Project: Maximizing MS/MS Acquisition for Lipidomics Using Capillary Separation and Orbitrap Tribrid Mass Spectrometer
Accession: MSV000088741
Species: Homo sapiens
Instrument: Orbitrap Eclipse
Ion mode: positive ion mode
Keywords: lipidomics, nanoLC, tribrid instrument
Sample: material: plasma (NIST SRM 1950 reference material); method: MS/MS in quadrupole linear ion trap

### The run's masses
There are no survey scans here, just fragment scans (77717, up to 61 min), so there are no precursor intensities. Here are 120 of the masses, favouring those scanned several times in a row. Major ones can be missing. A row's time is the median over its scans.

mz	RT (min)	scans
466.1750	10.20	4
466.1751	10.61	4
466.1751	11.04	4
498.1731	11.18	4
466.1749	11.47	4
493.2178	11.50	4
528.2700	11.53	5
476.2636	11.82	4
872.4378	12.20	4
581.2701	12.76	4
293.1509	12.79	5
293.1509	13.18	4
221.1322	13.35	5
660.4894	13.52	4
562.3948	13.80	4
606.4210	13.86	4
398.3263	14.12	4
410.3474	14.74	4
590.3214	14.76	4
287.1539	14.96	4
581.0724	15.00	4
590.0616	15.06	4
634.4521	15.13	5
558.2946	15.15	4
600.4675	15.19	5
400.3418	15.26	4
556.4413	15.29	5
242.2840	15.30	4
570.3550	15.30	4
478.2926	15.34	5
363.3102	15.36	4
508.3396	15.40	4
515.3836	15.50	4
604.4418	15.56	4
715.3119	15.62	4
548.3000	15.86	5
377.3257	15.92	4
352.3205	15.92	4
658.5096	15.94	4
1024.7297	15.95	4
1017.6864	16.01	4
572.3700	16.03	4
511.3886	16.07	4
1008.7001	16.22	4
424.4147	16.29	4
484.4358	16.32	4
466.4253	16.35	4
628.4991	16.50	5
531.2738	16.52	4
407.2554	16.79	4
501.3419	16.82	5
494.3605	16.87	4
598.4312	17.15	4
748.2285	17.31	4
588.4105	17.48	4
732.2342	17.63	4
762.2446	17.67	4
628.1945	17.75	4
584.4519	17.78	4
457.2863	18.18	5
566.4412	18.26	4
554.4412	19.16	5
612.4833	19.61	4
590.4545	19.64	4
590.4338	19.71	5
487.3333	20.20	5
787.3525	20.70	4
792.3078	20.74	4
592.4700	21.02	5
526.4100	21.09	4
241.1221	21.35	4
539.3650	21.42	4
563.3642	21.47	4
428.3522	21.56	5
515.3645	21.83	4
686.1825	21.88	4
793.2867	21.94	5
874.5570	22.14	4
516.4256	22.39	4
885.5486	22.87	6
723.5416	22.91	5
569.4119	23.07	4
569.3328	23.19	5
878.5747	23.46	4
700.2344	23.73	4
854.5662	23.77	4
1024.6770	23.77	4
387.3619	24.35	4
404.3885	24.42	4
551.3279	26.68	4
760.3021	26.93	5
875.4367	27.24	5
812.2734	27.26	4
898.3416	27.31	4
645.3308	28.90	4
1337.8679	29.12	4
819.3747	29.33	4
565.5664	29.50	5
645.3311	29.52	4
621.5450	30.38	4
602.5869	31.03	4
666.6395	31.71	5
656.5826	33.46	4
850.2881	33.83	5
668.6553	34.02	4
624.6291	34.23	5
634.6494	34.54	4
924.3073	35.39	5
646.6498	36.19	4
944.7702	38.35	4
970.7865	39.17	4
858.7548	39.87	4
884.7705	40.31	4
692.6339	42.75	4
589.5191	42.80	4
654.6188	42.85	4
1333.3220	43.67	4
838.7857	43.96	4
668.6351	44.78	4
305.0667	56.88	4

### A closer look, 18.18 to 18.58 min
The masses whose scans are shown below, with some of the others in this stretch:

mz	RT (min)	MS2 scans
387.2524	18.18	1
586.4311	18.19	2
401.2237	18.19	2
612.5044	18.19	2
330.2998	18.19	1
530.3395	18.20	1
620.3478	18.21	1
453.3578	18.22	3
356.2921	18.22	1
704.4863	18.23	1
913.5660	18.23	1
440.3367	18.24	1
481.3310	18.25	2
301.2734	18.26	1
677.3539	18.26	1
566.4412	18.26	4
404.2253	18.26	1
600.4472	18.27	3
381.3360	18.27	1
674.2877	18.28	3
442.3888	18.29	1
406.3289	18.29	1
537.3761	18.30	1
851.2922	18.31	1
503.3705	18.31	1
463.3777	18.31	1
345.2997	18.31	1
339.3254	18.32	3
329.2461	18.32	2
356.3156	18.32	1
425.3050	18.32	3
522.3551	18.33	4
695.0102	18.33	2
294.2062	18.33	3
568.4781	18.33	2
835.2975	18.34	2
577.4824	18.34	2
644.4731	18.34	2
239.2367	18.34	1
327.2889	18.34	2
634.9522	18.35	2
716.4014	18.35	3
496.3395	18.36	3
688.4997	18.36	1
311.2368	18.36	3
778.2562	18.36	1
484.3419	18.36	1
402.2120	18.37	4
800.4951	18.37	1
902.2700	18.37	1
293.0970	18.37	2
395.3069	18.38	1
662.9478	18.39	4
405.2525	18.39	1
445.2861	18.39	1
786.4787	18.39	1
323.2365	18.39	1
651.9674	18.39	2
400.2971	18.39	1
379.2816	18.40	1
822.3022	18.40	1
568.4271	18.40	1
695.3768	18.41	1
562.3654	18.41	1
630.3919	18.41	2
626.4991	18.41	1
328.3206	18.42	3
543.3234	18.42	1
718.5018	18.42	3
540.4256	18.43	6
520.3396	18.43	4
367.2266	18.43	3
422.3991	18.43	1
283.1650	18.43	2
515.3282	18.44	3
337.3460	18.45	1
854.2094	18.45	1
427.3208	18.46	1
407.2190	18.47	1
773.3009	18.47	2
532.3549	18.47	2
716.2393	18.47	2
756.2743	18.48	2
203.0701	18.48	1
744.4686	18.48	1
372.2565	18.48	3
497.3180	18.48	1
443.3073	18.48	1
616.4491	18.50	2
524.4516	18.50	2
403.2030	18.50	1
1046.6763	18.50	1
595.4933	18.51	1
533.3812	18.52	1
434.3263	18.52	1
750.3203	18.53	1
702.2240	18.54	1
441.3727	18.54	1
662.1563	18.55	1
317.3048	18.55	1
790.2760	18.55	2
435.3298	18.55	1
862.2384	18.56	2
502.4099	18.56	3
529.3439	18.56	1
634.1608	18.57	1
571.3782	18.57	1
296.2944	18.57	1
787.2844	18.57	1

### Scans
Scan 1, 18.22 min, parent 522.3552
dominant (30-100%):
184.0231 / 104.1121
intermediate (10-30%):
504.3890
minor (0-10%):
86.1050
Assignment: Ion formula probably C26H53NO7P+.

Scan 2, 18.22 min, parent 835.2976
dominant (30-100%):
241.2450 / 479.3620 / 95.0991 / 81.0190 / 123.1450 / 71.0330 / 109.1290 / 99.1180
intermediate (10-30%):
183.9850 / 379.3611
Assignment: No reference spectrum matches. Formula: undetermined.

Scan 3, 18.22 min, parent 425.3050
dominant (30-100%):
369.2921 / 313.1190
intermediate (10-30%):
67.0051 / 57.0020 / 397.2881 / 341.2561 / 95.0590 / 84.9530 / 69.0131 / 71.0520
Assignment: Ion formula probably C28H41O3+. A better scan would help confirm this. Much of the strong signal is not assigned to this ion.

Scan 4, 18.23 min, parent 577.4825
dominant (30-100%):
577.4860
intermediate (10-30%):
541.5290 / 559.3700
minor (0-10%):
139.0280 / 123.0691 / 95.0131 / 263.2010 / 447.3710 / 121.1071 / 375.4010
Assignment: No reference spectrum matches. Formula: undetermined.

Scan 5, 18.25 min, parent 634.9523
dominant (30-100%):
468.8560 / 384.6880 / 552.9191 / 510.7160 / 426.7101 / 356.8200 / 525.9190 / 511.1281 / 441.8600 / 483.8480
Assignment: Reads as inorganic or metal-containing ion. Estimated probability 0.65.

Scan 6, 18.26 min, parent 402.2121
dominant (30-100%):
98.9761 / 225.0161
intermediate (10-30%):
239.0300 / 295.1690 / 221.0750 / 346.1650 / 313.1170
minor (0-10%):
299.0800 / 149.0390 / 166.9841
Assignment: Reads as siloxane background ion. A better scan would help confirm this. Estimated probability 0.93.

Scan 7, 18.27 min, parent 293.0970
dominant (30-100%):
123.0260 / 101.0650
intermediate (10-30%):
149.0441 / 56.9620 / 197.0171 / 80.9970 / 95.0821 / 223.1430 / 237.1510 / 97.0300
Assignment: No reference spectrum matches. Formula: undetermined.

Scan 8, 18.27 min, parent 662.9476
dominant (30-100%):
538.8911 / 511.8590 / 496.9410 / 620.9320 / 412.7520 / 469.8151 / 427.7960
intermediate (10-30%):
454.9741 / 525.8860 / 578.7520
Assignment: Reads as inorganic or metal-containing ion. Estimated probability 0.65.

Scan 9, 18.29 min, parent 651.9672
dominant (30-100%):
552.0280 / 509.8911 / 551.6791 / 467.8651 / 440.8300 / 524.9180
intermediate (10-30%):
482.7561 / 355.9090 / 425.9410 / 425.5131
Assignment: Reads as inorganic or metal-containing ion. Estimated probability 0.65.

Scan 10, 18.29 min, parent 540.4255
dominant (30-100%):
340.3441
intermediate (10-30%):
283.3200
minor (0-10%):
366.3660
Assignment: Composition C31H58NO6+; not identified further. A better scan would help confirm this.

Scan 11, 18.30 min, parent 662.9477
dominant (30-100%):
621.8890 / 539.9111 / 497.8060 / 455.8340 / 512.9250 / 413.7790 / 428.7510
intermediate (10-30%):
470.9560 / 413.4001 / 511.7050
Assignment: Reads as inorganic or metal-containing ion. Estimated probability 0.65.

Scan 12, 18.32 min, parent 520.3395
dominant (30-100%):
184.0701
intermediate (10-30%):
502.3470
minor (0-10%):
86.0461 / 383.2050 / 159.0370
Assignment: Ion formula probably C26H51NO7P+.

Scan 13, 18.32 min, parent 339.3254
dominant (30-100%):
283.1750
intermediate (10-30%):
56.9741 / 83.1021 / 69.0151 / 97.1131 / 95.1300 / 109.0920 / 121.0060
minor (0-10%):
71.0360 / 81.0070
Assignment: Composition C22H43O2+; not identified further. A better scan would help confirm this. Much of the strong signal is not assigned to this ion.

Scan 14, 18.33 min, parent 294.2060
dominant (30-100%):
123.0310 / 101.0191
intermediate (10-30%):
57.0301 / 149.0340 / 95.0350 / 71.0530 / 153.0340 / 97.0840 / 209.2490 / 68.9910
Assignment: Ion formula probably C17H28NO3+.

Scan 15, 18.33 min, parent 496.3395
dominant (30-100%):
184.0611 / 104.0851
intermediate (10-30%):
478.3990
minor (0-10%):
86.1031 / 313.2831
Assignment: Composition C24H51NO7P+; not identified further. A better scan would help confirm this.

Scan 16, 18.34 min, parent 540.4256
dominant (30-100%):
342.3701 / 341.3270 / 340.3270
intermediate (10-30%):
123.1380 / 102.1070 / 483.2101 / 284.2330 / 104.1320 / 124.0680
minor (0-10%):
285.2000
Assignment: Ion formula probably C31H58NO6+.

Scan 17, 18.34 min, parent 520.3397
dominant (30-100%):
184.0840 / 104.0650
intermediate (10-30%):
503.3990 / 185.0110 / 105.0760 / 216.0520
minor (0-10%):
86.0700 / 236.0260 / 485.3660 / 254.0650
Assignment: Ion formula probably C26H51NO7P+. A better scan would help confirm this. Much of the strong signal is not assigned to this ion.

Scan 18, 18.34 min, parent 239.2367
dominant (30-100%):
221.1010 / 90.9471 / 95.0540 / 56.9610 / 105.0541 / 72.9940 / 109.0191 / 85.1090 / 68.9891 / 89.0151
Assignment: Ion formula probably C16H31O+. A better scan would help confirm this. Much of the strong signal is not assigned to this ion.

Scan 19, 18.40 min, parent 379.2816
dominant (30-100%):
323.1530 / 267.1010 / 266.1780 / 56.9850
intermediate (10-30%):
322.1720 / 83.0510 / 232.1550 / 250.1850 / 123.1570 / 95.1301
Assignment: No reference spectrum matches. Formula: undetermined.

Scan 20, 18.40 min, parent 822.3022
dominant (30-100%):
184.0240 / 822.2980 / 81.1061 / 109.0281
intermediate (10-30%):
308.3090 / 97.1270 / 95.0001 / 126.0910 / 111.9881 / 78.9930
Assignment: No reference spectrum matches. Formula: undetermined.

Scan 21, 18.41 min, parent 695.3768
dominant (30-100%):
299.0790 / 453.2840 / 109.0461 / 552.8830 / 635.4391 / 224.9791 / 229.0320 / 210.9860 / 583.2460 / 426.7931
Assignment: Ion formula probably C38H56NaO10+.

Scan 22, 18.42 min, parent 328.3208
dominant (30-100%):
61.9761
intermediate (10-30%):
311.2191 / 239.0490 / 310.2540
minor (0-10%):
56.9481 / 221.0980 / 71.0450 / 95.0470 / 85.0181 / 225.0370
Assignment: Ion formula probably C20H42NO2+. Much of the strong signal is not assigned to this ion.

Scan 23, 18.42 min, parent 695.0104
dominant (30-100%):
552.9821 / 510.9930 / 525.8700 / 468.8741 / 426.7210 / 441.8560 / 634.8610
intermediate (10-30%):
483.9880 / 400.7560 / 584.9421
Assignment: Reads as inorganic or metal-containing ion. Estimated probability 0.65.

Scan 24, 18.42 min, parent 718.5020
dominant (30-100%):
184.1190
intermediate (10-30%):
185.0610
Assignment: Ion formula probably C38H73NO9P+. A better scan would help confirm this. Much of the strong signal is not assigned to this ion.

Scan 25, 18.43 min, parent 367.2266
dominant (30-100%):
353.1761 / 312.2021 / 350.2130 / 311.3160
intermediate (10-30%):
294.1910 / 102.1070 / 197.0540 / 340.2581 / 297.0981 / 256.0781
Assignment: Composition C24H31O3+; not identified further. A better scan would help confirm this. Much of the strong signal is not assigned to this ion.

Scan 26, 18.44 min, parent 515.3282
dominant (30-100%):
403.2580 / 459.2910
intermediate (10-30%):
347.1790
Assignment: Ion formula probably C31H48O4P+. A better scan would help confirm this.

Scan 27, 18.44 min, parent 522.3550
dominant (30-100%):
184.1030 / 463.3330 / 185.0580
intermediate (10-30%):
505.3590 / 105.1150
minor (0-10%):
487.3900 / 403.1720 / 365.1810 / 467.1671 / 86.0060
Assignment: Composition C26H53NO7P+; not identified further. A better scan would help confirm this. Much of the strong signal is not assigned to this ion.

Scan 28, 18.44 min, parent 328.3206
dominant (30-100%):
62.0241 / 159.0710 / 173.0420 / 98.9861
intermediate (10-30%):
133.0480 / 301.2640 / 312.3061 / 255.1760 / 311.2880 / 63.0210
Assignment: Ion formula probably C20H42NO2+. Much of the strong signal is not assigned to this ion.

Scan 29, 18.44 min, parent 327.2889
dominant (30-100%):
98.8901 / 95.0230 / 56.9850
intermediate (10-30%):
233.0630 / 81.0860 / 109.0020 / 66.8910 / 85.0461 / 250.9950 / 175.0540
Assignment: Ion formula probably C20H39O3+. A better scan would help confirm this.

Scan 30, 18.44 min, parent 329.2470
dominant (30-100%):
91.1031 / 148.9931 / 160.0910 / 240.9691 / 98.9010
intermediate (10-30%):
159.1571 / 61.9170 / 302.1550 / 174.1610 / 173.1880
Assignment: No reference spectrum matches. Formula: undetermined.

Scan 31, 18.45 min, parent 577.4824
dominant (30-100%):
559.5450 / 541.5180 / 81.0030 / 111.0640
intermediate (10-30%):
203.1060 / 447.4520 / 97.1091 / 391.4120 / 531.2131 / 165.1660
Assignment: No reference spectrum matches. Formula: undetermined.

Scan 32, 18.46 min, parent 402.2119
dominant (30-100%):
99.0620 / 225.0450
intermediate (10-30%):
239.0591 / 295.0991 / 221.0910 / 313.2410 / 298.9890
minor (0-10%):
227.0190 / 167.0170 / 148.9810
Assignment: Reads as siloxane background ion. A better scan would help confirm this. Estimated probability 0.93.

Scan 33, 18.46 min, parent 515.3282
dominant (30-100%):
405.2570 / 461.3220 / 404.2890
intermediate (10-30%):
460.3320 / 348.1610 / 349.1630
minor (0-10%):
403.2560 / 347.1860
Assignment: Ion formula probably C31H48O4P+. A better scan would help confirm this.

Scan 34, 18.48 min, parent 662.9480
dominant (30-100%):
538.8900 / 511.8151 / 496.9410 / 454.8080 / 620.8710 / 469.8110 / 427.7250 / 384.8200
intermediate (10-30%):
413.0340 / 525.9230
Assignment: Reads as inorganic or metal-containing ion. Estimated probability 0.65.

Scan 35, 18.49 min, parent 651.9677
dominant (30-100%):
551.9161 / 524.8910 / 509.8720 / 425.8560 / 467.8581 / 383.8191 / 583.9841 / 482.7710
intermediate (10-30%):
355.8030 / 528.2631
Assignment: Reads as inorganic or metal-containing ion. Estimated probability 0.65.

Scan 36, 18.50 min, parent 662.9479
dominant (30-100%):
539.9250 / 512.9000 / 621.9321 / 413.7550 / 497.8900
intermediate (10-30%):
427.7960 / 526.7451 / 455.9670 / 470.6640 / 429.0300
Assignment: Reads as inorganic or metal-containing ion. Estimated probability 0.65.

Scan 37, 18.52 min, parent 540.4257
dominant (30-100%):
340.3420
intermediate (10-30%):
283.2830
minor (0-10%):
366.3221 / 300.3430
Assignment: Ion formula probably C31H58NO6+. A better scan would help confirm this.

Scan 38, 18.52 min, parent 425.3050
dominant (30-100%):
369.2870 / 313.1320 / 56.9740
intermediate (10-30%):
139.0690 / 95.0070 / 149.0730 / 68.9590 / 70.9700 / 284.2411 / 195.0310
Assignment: Composition C28H41O3+; not identified further. A better scan would help confirm this. Much of the strong signal is not assigned to this ion.

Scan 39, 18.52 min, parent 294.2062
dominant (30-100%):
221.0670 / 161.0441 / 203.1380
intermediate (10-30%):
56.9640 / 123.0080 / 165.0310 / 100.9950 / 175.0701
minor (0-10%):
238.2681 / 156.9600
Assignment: Ion formula probably C17H28NO3+. Much of the strong signal is not assigned to this ion.

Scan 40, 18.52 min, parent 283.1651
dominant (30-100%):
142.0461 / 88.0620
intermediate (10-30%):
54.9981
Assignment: Ion formula probably C14H23N2O4+. A better scan would help confirm this. Much of the strong signal is not assigned to this ion.

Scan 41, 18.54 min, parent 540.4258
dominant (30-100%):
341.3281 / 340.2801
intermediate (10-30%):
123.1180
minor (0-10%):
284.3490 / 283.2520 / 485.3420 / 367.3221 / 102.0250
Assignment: Ion formula probably C31H58NO6+. Estimated probability 0.60.

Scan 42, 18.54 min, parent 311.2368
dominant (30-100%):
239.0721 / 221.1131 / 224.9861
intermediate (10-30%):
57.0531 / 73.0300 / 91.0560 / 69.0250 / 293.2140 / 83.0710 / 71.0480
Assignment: Ion formula probably C22H31O+. The call may need more than this one scan. Much of the strong signal is not assigned to this ion.

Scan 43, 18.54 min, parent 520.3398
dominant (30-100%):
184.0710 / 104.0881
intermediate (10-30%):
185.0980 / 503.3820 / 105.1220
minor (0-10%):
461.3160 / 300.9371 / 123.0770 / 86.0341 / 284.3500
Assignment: Ion formula probably C26H51NO7P+.

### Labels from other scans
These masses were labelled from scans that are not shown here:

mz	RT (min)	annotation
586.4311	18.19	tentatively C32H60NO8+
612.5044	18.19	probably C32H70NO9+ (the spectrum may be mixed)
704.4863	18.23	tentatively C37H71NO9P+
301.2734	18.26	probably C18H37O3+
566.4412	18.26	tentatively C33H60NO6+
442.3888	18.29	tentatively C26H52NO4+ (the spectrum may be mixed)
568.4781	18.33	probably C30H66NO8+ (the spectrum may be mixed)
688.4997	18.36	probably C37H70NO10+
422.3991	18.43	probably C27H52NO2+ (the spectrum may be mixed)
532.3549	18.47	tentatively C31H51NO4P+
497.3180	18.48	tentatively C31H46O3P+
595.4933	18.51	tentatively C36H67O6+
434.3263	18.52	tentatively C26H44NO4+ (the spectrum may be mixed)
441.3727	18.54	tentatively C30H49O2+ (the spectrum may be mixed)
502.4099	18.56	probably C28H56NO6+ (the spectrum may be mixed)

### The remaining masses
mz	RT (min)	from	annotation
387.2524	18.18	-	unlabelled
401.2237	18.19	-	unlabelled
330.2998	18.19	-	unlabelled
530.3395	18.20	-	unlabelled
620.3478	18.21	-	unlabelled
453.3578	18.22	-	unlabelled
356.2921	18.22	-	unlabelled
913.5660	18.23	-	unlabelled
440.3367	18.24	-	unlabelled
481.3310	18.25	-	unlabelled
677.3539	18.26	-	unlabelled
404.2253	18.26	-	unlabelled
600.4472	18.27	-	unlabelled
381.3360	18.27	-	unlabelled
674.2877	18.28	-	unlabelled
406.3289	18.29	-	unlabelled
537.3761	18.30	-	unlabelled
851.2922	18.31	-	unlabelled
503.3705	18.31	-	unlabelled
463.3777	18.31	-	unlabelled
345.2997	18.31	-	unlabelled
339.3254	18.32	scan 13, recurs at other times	probably C22H43O2+ (the spectrum may be mixed) (perhaps background, or a peak's tail)
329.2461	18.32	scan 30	unlabelled
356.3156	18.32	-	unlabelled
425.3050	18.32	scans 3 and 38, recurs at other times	tentatively C28H41O3+ (the spectrum may be mixed) (perhaps background, or a peak's tail)
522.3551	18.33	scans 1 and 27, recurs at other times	tentatively C26H53NO7P+ (perhaps background, or a peak's tail)
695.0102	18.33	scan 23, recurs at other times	probably an inorganic or metal-containing ion (perhaps background, or a peak's tail)
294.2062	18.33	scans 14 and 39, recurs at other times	tentatively C17H28NO3+ (perhaps background, or a peak's tail)
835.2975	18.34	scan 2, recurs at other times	unlabelled (perhaps background, or a peak's tail)
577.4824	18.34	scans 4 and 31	unlabelled
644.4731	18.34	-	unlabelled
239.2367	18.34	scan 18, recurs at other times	tentatively C16H31O+ (the spectrum may be mixed) (perhaps background, or a peak's tail)
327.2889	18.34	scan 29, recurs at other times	tentatively C20H39O3+ (perhaps background, or a peak's tail)
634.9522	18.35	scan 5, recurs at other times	probably an inorganic or metal-containing ion (perhaps background, or a peak's tail)
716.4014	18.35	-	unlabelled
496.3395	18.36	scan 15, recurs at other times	probably C24H51NO7P+ (perhaps background, or a peak's tail)
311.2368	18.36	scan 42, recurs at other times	tentatively C22H31O+ (the spectrum may be mixed) (perhaps background, or a peak's tail)
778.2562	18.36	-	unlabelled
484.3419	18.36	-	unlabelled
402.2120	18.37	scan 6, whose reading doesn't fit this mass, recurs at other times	unlabelled (perhaps background, or a peak's tail)
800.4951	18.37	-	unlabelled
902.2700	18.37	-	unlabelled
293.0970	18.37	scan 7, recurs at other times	unlabelled (perhaps background, or a peak's tail)
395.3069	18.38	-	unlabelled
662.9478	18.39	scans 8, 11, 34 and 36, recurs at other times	probably an inorganic or metal-containing ion (perhaps background, or a peak's tail)
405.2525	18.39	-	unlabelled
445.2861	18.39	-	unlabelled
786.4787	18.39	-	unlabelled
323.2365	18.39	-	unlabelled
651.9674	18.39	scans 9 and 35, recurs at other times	probably an inorganic or metal-containing ion (perhaps background, or a peak's tail)
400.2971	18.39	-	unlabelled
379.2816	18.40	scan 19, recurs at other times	unlabelled (perhaps background, or a peak's tail)
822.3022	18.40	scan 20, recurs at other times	unlabelled (perhaps background, or a peak's tail)
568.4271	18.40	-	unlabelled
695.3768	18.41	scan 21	tentatively C38H56NaO10+
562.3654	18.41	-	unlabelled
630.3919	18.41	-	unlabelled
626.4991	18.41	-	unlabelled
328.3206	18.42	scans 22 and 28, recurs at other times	tentatively C20H42NO2+ (the spectrum may be mixed) (perhaps background, or a peak's tail)
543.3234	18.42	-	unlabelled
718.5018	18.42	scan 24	tentatively C38H73NO9P+ (the spectrum may be mixed)
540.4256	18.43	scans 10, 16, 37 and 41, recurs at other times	probably C31H58NO6+ (perhaps background, or a peak's tail)
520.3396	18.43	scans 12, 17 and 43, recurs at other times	tentatively C26H51NO7P+ (perhaps background, or a peak's tail)
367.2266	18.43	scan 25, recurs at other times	probably C24H31O3+ (the spectrum may be mixed) (perhaps background, or a peak's tail)
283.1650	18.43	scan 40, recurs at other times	tentatively C14H23N2O4+ (the spectrum may be mixed) (perhaps background, or a peak's tail)
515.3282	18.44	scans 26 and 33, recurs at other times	tentatively C31H48O4P+ (perhaps background, or a peak's tail)
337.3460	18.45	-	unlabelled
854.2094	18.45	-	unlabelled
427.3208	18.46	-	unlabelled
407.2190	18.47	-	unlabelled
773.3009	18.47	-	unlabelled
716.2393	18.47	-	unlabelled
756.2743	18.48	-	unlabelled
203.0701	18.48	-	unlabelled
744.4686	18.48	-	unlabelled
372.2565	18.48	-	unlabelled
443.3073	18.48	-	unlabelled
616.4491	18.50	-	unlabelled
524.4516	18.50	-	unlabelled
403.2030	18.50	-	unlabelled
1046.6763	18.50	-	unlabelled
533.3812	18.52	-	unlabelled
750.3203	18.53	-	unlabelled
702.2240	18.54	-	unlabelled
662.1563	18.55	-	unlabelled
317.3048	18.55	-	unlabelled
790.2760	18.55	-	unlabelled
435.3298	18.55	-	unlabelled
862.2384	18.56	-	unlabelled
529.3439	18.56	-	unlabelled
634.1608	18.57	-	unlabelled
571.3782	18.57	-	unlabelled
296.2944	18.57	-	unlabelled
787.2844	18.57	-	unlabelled